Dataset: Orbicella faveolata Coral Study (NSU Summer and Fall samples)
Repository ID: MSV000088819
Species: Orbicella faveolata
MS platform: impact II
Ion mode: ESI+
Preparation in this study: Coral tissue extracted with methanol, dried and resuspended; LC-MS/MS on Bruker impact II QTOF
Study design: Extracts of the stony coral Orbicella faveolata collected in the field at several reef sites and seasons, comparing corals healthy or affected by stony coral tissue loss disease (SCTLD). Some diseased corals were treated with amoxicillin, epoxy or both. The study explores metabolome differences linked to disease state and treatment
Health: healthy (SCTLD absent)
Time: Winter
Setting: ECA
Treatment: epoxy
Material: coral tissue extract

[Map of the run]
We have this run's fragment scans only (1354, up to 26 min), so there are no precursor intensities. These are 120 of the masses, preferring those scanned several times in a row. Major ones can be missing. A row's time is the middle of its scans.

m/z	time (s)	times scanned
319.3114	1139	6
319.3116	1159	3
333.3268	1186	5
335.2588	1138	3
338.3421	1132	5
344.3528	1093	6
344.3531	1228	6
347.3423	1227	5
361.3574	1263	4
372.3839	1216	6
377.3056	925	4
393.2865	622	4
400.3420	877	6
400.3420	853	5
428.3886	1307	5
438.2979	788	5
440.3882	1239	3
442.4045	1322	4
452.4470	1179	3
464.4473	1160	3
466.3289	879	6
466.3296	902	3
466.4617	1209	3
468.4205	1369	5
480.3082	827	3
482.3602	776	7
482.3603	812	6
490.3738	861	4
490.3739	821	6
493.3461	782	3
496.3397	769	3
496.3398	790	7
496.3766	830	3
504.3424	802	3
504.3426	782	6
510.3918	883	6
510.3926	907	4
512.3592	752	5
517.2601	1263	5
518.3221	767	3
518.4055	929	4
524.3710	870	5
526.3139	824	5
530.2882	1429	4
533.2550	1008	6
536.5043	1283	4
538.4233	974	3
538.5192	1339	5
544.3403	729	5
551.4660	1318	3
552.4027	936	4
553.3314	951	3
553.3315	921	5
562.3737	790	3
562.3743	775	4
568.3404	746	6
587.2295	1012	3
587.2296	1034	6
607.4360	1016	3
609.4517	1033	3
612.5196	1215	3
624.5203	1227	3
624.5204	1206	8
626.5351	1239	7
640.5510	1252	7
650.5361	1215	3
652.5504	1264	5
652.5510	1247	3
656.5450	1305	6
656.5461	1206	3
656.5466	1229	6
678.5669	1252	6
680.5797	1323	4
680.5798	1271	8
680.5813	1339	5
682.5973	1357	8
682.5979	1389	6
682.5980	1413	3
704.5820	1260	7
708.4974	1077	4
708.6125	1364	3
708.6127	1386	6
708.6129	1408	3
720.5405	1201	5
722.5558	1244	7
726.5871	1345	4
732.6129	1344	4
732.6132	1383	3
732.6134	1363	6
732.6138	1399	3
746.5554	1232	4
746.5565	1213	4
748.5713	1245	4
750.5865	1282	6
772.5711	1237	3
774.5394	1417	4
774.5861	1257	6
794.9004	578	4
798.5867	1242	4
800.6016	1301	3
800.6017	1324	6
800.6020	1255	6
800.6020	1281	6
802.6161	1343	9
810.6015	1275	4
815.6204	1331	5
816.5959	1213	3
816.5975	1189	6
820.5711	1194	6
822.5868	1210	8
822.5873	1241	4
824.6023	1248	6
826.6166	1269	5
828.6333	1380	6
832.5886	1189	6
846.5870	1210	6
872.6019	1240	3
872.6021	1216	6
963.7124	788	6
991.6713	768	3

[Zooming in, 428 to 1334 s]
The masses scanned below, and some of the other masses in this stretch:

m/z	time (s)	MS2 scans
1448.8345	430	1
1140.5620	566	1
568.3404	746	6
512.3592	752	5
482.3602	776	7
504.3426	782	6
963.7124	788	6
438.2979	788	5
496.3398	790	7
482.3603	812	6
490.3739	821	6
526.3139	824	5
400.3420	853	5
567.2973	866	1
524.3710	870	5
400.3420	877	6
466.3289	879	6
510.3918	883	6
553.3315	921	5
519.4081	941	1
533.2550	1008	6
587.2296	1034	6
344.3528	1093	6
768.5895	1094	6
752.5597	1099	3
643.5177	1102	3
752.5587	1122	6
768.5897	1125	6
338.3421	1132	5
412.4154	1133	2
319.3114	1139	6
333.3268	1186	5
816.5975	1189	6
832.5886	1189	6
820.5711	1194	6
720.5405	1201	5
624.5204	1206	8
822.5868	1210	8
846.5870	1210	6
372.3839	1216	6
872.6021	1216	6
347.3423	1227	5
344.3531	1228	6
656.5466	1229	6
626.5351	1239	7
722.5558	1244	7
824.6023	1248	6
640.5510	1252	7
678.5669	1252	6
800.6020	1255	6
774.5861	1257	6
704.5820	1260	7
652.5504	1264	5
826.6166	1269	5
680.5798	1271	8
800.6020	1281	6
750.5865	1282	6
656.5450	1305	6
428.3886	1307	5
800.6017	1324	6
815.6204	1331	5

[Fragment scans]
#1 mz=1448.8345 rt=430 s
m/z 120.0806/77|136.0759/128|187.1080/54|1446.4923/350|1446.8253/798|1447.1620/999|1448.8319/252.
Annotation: Low-mass fragments fit 136.0759 C8H10NO+, 120.0806 C8H10N+.

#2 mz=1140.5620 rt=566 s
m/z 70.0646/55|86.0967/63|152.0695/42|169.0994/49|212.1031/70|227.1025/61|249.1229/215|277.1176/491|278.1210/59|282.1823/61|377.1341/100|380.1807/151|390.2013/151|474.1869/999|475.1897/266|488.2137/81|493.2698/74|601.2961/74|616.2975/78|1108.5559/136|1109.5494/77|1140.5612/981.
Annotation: Low-mass fragments fit 86.0967 C5H12N+, 70.0646 C4H8N+.

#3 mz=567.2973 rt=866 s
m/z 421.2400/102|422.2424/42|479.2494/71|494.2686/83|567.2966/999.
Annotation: Ion formula probably C34H39N4O4+. A better scan would help confirm this. (p = 0.74).
Assigned peaks: 567.2966 = C34H39N4O4+ precursor; 494.2686 = C33H36NO3+ (CH3N3O lost); 421.2400 = C28H29N4+

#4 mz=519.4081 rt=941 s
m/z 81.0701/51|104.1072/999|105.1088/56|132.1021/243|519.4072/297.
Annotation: [M+H]+ of C28H55NO7; a weak lead is LDGCC 18:0, CCCCCCCCCCCCCCCCCC(=O)OCC(O)COC(OCC[N+](C)(C)C)C(=O)[O-] or something close to it. What was isolated is the M+1 isotope of that ion. (p = 0.51)

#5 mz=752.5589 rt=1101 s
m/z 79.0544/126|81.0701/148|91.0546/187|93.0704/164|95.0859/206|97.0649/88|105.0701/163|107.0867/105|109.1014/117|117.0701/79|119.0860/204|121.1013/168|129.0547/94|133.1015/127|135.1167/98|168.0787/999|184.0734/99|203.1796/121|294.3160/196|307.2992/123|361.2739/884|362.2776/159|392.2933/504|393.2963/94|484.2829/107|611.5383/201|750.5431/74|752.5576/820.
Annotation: The ion is C43H79NO7P+. (p = 0.99). Class: Glycerophospholipids.
Assigned peaks: 752.5576 = C43H79NO7P+ precursor; 611.5383 = C41H71O3+; 484.2829 = C25H43NO6P+; 361.2739 = C23H37O3+; 307.2992 = C21H39O+; 294.3160 = C20H40N+; 203.1796 = C15H23+; 168.0787 = C5H15NO3P+; 135.1167 = C10H15+; 133.1015 = C10H13+; 129.0547 = C6H9O3+; 121.1013 = C9H13+; 119.0860 = C9H11+; 117.0701 = C9H9+; 109.1014 = C8H13+; 105.0701 = C8H9+; 97.0649 = C6H9O+; 95.0859 = C7H11+; 93.0704 = C7H9+; 91.0546 = C7H7+; 81.0701 = C6H9+; 79.0544 = C6H7+

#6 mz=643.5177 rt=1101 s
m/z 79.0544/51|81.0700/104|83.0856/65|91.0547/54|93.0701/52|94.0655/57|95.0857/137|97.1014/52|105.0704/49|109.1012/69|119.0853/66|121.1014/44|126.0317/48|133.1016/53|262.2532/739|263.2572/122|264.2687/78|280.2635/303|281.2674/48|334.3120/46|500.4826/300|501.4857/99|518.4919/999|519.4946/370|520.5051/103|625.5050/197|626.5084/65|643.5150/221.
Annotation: Likely formula C36H71N2O5P ([M+H]+, ion C36H72N2O5P+). (p = 0.70).
Structure candidates for C36H71N2O5P [M+H]+, most likely first: CCCCCCCCCC=CCCC=CC(O)C(COP(=O)(O)CCN)NC(=O)CCCCCCCCCCCCCCC 0.57; other 0.43
Assigned peaks: 643.5150 = C36H72N2O5P+ precursor; 625.5050 = C36H70N2O4P+ (H2O lost); 518.4919 = C34H64NO2+; 500.4826 = C34H62NO+; 334.3120 = C22H40NO+; 280.2635 = C18H34NO+; 264.2687 = C18H34N+; 262.2532 = C18H32N+; 133.1016 = C10H13+; 126.0317 = C2H9NO3P+; 121.1014 = C9H13+; 119.0853 = C9H11+; 109.1012 = C8H13+; 105.0704 = C8H9+; 97.1014 = C7H13+; 95.0857 = C7H11+; 94.0655 = C6H8N+; 93.0701 = C7H9+; 91.0547 = C7H7+; 83.0856 = C6H11+; 81.0700 = C6H9+; 79.0544 = C6H7+

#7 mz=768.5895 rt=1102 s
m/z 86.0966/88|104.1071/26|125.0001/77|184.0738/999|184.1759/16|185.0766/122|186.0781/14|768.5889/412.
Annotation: [M+H]+ of PC O-36:4, C44H82NO7P (rule-based lipid annotation).
Assigned peaks: 768.5889 = C44H83NO7P+ precursor; 125.0001 = C2H6O4P+; 86.0966 = C5H12N+

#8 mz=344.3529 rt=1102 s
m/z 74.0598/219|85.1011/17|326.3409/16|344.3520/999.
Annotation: Likely formula C21H45NO2 ([M+H]+, ion C21H46NO2+). (p = 0.99).
Structure candidates for C21H45NO2 [M+H]+, most likely first: 1-amino-3-octadecoxypropan-2-ol, CCCCCCCCCCCCCCCCCCOCC(O)CN 0.11; 2-amino-3-octadecoxypropan-1-ol, CCCCCCCCCCCCCCCCCCOCC(N)CO 0.04; other 0.85
Assigned peaks: 344.3520 = C21H46NO2+ precursor; 326.3409 = C21H44NO+ (H2O lost); 85.1011 = C6H13+; 74.0598 = C3H8NO+

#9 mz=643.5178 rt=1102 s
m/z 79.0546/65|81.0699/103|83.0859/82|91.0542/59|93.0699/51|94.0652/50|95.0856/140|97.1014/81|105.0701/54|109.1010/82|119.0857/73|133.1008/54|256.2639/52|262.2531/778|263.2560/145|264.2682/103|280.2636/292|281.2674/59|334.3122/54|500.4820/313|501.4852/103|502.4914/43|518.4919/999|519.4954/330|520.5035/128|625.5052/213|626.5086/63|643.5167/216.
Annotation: Ion formula probably C36H72N2O5P+. (p = 0.73).
Structure candidates for C36H71N2O5P [M+H]+, most likely first: CCCCCCCCCC=CCCC=CC(O)C(COP(=O)(O)CCN)NC(=O)CCCCCCCCCCCCCCC 0.57; other 0.43
Assigned peaks: 643.5167 = C36H72N2O5P+ precursor; 625.5052 = C36H70N2O4P+ (H2O lost); 518.4919 = C34H64NO2+; 500.4820 = C34H62NO+; 334.3122 = C22H40NO+; 280.2636 = C18H34NO+; 264.2682 = C18H34N+; 262.2531 = C18H32N+; 256.2639 = C16H34NO+; 133.1008 = C10H13+; 119.0857 = C9H11+; 109.1010 = C8H13+; 105.0701 = C8H9+; 97.1014 = C7H13+; 95.0856 = C7H11+; 94.0652 = C6H8N+; 93.0699 = C7H9+; 91.0542 = C7H7+; 83.0859 = C6H11+; 81.0699 = C6H9+; 79.0546 = C6H7+

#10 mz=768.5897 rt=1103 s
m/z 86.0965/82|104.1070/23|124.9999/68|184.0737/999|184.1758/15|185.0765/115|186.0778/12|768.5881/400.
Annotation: [M+H]+ of PC O-36:4, C44H82NO7P (rule-based lipid annotation).
Assigned peaks: 768.5881 = C44H83NO7P+ precursor; 124.9999 = C2H6O4P+; 86.0965 = C5H12N+

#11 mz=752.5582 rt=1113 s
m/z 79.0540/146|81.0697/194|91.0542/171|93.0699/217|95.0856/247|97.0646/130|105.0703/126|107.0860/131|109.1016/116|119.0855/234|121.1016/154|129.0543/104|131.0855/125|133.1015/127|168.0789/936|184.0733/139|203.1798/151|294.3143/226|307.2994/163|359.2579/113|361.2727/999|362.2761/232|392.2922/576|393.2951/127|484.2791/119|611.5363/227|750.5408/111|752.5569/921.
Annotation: The ion is C43H79NO7P+. (p = 0.99). Class: Glycerophospholipids.
Assigned peaks: 752.5569 = C43H79NO7P+ precursor; 392.2922 = C20H43NO4P+; 361.2727 = C23H37O3+; 359.2579 = C23H35O3+; 307.2994 = C21H39O+; 294.3143 = C20H40N+; 203.1798 = C15H23+; 168.0789 = C5H15NO3P+; 133.1015 = C10H13+; 131.0855 = C10H11+; 129.0543 = C6H9O3+; 121.1016 = C9H13+; 119.0855 = C9H11+; 109.1016 = C8H13+; 107.0860 = C8H11+; 105.0703 = C8H9+; 97.0646 = C6H9O+; 95.0856 = C7H11+; 93.0699 = C7H9+; 91.0542 = C7H7+; 81.0697 = C6H9+; 79.0540 = C6H7+

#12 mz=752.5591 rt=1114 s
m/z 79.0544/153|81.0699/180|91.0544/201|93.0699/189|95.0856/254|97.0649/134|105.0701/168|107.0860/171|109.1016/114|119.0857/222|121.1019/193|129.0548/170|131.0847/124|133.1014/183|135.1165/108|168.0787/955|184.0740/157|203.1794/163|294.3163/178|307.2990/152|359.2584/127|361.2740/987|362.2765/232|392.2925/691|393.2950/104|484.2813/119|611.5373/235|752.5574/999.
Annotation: The ion is C43H79NO7P+. (p = 0.99). Class: Glycerophospholipids.
Assigned peaks: 752.5574 = C43H79NO7P+ precursor; 611.5373 = C41H71O3+; 484.2813 = C25H43NO6P+; 392.2925 = C20H43NO4P+; 361.2740 = C23H37O3+; 359.2584 = C23H35O3+; 307.2990 = C21H39O+; 294.3163 = C20H40N+; 203.1794 = C15H23+; 168.0787 = C5H15NO3P+; 135.1165 = C10H15+; 133.1014 = C10H13+; 131.0847 = C10H11+; 129.0548 = C6H9O3+; 121.1019 = C9H13+; 119.0857 = C9H11+; 109.1016 = C8H13+; 107.0860 = C8H11+; 105.0701 = C8H9+; 97.0649 = C6H9O+; 95.0856 = C7H11+; 93.0699 = C7H9+; 91.0544 = C7H7+; 81.0699 = C6H9+; 79.0544 = C6H7+

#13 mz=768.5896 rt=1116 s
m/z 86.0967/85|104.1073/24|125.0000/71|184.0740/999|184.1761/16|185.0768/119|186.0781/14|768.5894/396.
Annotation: ether phosphatidylcholine; PC O-36:4; C44H82NO7P; [M+H]+.
Assigned peaks: 768.5894 = C44H83NO7P+ precursor; 125.0000 = C2H6O4P+; 86.0967 = C5H12N+

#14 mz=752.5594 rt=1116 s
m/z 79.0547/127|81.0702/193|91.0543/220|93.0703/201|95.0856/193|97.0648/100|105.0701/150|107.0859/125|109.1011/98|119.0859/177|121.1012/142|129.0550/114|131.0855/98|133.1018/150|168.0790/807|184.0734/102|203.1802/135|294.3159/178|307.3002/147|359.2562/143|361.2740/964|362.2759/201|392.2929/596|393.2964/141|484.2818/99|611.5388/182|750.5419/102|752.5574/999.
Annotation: The ion is C43H79NO7P+. (p = 0.99). Class: Glycerophospholipids.
Assigned peaks: 752.5574 = C43H79NO7P+ precursor; 611.5388 = C41H71O3+; 484.2818 = C25H43NO6P+; 361.2740 = C23H37O3+; 359.2562 = C23H35O3+; 307.3002 = C21H39O+; 294.3159 = C20H40N+; 203.1802 = C15H23+; 168.0790 = C5H15NO3P+; 133.1018 = C10H13+; 131.0855 = C10H11+; 129.0550 = C6H9O3+; 121.1012 = C9H13+; 119.0859 = C9H11+; 109.1011 = C8H13+; 107.0859 = C8H11+; 105.0701 = C8H9+; 97.0648 = C6H9O+; 95.0856 = C7H11+; 93.0703 = C7H9+; 91.0543 = C7H7+; 81.0702 = C6H9+; 79.0547 = C6H7+

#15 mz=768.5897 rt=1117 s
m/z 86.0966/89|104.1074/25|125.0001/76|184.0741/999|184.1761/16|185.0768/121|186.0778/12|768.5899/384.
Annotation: [M+H]+ of PC O-36:4, C44H82NO7P (rule-based lipid annotation).
Assigned peaks: 768.5899 = C44H83NO7P+ precursor; 125.0001 = C2H6O4P+; 86.0966 = C5H12N+

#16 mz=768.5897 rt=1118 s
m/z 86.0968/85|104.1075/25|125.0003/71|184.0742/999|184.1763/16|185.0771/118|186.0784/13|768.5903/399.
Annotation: ether phosphatidylcholine; PC O-36:4; C44H82NO7P; [M+H]+.
Assigned peaks: 768.5903 = C44H83NO7P+ precursor; 125.0003 = C2H6O4P+; 86.0968 = C5H12N+

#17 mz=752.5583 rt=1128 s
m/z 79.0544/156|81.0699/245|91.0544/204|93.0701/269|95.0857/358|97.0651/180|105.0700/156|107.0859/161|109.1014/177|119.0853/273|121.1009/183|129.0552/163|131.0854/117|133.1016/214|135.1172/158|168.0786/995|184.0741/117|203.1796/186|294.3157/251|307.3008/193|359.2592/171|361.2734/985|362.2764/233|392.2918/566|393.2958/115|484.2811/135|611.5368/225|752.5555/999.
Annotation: The ion is C43H79NO7P+. (p = 0.99). Class: Glycerophospholipids.
Assigned peaks: 752.5555 = C43H79NO7P+ precursor; 611.5368 = C41H71O3+; 484.2811 = C25H43NO6P+; 392.2918 = C20H43NO4P+; 361.2734 = C23H37O3+; 359.2592 = C23H35O3+; 307.3008 = C21H39O+; 294.3157 = C20H40N+; 203.1796 = C15H23+; 168.0786 = C5H15NO3P+; 135.1172 = C10H15+; 133.1016 = C10H13+; 131.0854 = C10H11+; 129.0552 = C6H9O3+; 121.1009 = C9H13+; 119.0853 = C9H11+; 109.1014 = C8H13+; 107.0859 = C8H11+; 105.0700 = C8H9+; 97.0651 = C6H9O+; 95.0857 = C7H11+; 93.0701 = C7H9+; 91.0544 = C7H7+; 81.0699 = C6H9+; 79.0544 = C6H7+

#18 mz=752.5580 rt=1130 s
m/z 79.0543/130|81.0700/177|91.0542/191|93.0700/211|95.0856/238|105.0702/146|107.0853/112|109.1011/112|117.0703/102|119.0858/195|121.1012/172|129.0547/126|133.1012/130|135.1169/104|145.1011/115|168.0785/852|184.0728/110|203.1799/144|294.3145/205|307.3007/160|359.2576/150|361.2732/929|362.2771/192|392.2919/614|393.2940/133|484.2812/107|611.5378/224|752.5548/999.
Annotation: The ion is C43H79NO7P+. (p = 0.99). Class: Glycerophospholipids.
Assigned peaks: 752.5548 = C43H79NO7P+ precursor; 611.5378 = C41H71O3+; 484.2812 = C25H43NO6P+; 392.2919 = C20H43NO4P+; 361.2732 = C23H37O3+; 359.2576 = C23H35O3+; 307.3007 = C21H39O+; 294.3145 = C20H40N+; 203.1799 = C15H23+; 168.0785 = C5H15NO3P+; 145.1011 = C11H13+; 135.1169 = C10H15+; 133.1012 = C10H13+; 129.0547 = C6H9O3+; 121.1012 = C9H13+; 119.0858 = C9H11+; 117.0703 = C9H9+; 109.1011 = C8H13+; 107.0853 = C8H11+; 105.0702 = C8H9+; 95.0856 = C7H11+; 93.0700 = C7H9+; 91.0542 = C7H7+; 81.0700 = C6H9+; 79.0543 = C6H7+

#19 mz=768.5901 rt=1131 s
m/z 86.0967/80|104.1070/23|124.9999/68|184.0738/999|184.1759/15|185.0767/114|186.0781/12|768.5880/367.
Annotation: Lipid: PC O-36:4 (C44H82NO7P, [M+H]+).
Assigned peaks: 768.5880 = C44H83NO7P+ precursor; 124.9999 = C2H6O4P+; 86.0967 = C5H12N+

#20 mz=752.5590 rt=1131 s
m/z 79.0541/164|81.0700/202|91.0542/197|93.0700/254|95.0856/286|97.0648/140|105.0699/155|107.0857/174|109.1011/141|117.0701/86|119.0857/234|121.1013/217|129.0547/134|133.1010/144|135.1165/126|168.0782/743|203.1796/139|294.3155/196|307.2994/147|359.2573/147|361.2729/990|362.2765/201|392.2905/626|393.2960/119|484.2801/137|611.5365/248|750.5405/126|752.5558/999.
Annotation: The ion is C43H79NO7P+. (p = 0.99). Class: Glycerophospholipids.
Assigned peaks: 752.5558 = C43H79NO7P+ precursor; 611.5365 = C41H71O3+; 484.2801 = C25H43NO6P+; 392.2905 = C20H43NO4P+; 361.2729 = C23H37O3+; 359.2573 = C23H35O3+; 307.2994 = C21H39O+; 294.3155 = C20H40N+; 203.1796 = C15H23+; 168.0782 = C5H15NO3P+; 135.1165 = C10H15+; 133.1010 = C10H13+; 129.0547 = C6H9O3+; 121.1013 = C9H13+; 119.0857 = C9H11+; 117.0701 = C9H9+; 109.1011 = C8H13+; 107.0857 = C8H11+; 105.0699 = C8H9+; 97.0648 = C6H9O+; 95.0856 = C7H11+; 93.0700 = C7H9+; 91.0542 = C7H7+; 81.0700 = C6H9+; 79.0541 = C6H7+

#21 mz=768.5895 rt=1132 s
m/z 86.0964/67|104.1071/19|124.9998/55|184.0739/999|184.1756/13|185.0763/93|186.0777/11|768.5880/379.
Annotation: Level 3: PC O-36:4 | C44H82NO7P | [M+H]+.
Assigned peaks: 768.5880 = C44H83NO7P+ precursor; 124.9998 = C2H6O4P+; 86.0964 = C5H12N+

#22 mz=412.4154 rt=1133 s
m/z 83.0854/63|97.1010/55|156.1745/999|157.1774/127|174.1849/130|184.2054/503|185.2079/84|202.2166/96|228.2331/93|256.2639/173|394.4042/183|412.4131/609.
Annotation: Likely formula C26H53NO2 ([M+H]+, ion C26H54NO2+). (p = 0.83).
Assigned peaks: 412.4131 = C26H54NO2+ precursor; 394.4042 = C26H52NO+ (H2O lost); 256.2639 = C16H34NO+; 228.2331 = C14H30NO+; 202.2166 = C12H28NO+; 184.2054 = C12H26N+; 174.1849 = C10H24NO+; 156.1745 = C10H22N+; 97.1010 = C7H13+; 83.0854 = C6H11+

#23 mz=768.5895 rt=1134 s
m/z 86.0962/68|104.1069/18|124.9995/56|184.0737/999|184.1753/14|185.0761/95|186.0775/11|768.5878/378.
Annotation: Level 3: PC O-36:4 | C44H82NO7P | [M+H]+. Only the total of carbons and double bonds is known.
Assigned peaks: 768.5878 = C44H83NO7P+ precursor; 124.9995 = C2H6O4P+; 86.0962 = C5H12N+

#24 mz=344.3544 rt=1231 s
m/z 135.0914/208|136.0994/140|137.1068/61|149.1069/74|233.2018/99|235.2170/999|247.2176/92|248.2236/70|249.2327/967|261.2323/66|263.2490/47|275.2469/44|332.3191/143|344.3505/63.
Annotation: Low-mass fragments fit 137.1068 C8H13N2+, 135.0914 C8H11N2+.

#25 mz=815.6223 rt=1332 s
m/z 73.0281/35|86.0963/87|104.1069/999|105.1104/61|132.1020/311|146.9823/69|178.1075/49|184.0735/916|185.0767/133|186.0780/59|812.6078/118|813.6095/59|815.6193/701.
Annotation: Low-mass fragments fit 104.1069 C5H14NO+, 86.0963 C5H12N+. Commonly read as 104.1069 (choline), though other structures fit.

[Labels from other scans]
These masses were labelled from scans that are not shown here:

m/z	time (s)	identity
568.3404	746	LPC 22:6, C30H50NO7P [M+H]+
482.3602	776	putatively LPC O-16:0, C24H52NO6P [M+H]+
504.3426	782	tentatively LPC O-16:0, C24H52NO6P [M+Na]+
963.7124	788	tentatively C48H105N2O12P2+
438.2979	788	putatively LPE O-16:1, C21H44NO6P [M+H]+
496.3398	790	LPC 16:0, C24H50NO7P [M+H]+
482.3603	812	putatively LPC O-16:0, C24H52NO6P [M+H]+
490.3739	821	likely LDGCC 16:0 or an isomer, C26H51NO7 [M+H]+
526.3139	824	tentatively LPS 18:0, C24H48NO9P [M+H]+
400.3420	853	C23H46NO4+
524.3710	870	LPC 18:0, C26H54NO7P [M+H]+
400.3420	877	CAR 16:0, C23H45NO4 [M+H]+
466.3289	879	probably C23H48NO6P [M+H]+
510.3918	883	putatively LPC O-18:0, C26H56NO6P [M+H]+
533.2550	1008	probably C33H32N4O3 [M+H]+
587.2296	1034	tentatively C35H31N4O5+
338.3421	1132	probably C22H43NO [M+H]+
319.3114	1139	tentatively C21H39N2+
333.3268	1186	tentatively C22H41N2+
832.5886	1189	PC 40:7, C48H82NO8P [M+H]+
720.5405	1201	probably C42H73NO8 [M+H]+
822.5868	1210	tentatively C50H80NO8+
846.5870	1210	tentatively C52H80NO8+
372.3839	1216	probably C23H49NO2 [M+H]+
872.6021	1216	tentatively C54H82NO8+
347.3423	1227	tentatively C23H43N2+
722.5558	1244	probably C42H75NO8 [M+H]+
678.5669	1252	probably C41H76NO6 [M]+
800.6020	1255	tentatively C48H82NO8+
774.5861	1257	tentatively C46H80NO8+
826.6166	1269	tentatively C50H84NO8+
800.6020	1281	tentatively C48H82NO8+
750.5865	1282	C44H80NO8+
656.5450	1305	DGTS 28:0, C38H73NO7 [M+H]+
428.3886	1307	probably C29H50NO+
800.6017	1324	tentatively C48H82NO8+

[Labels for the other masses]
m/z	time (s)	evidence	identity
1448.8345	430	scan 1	unassigned
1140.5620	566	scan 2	unassigned
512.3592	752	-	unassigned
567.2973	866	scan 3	tentatively C34H39N4O4+
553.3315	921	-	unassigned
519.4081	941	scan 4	perhaps an isotope peak of C28H56NO7+
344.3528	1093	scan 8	probably C21H45NO2 [M+H]+
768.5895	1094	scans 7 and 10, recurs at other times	PC O-36:4, C44H82NO7P [M+H]+ (perhaps background, or a peak's tail)
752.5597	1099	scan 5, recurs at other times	C43H79NO7P+ (perhaps background, or a peak's tail)
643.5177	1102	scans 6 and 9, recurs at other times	probably C36H71N2O5P [M+H]+ (perhaps background, or a peak's tail)
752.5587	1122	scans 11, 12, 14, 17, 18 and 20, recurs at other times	C43H79NO7P+ (perhaps background, or a peak's tail)
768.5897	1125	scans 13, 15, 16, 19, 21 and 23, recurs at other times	PC O-36:4, C44H82NO7P [M+H]+ (perhaps background, or a peak's tail)
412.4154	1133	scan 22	probably C26H53NO2 [M+H]+
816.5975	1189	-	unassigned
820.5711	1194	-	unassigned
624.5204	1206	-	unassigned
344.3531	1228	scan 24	unassigned
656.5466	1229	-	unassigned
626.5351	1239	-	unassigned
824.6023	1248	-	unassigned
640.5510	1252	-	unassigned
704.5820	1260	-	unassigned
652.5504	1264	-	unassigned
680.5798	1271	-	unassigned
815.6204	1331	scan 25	unassigned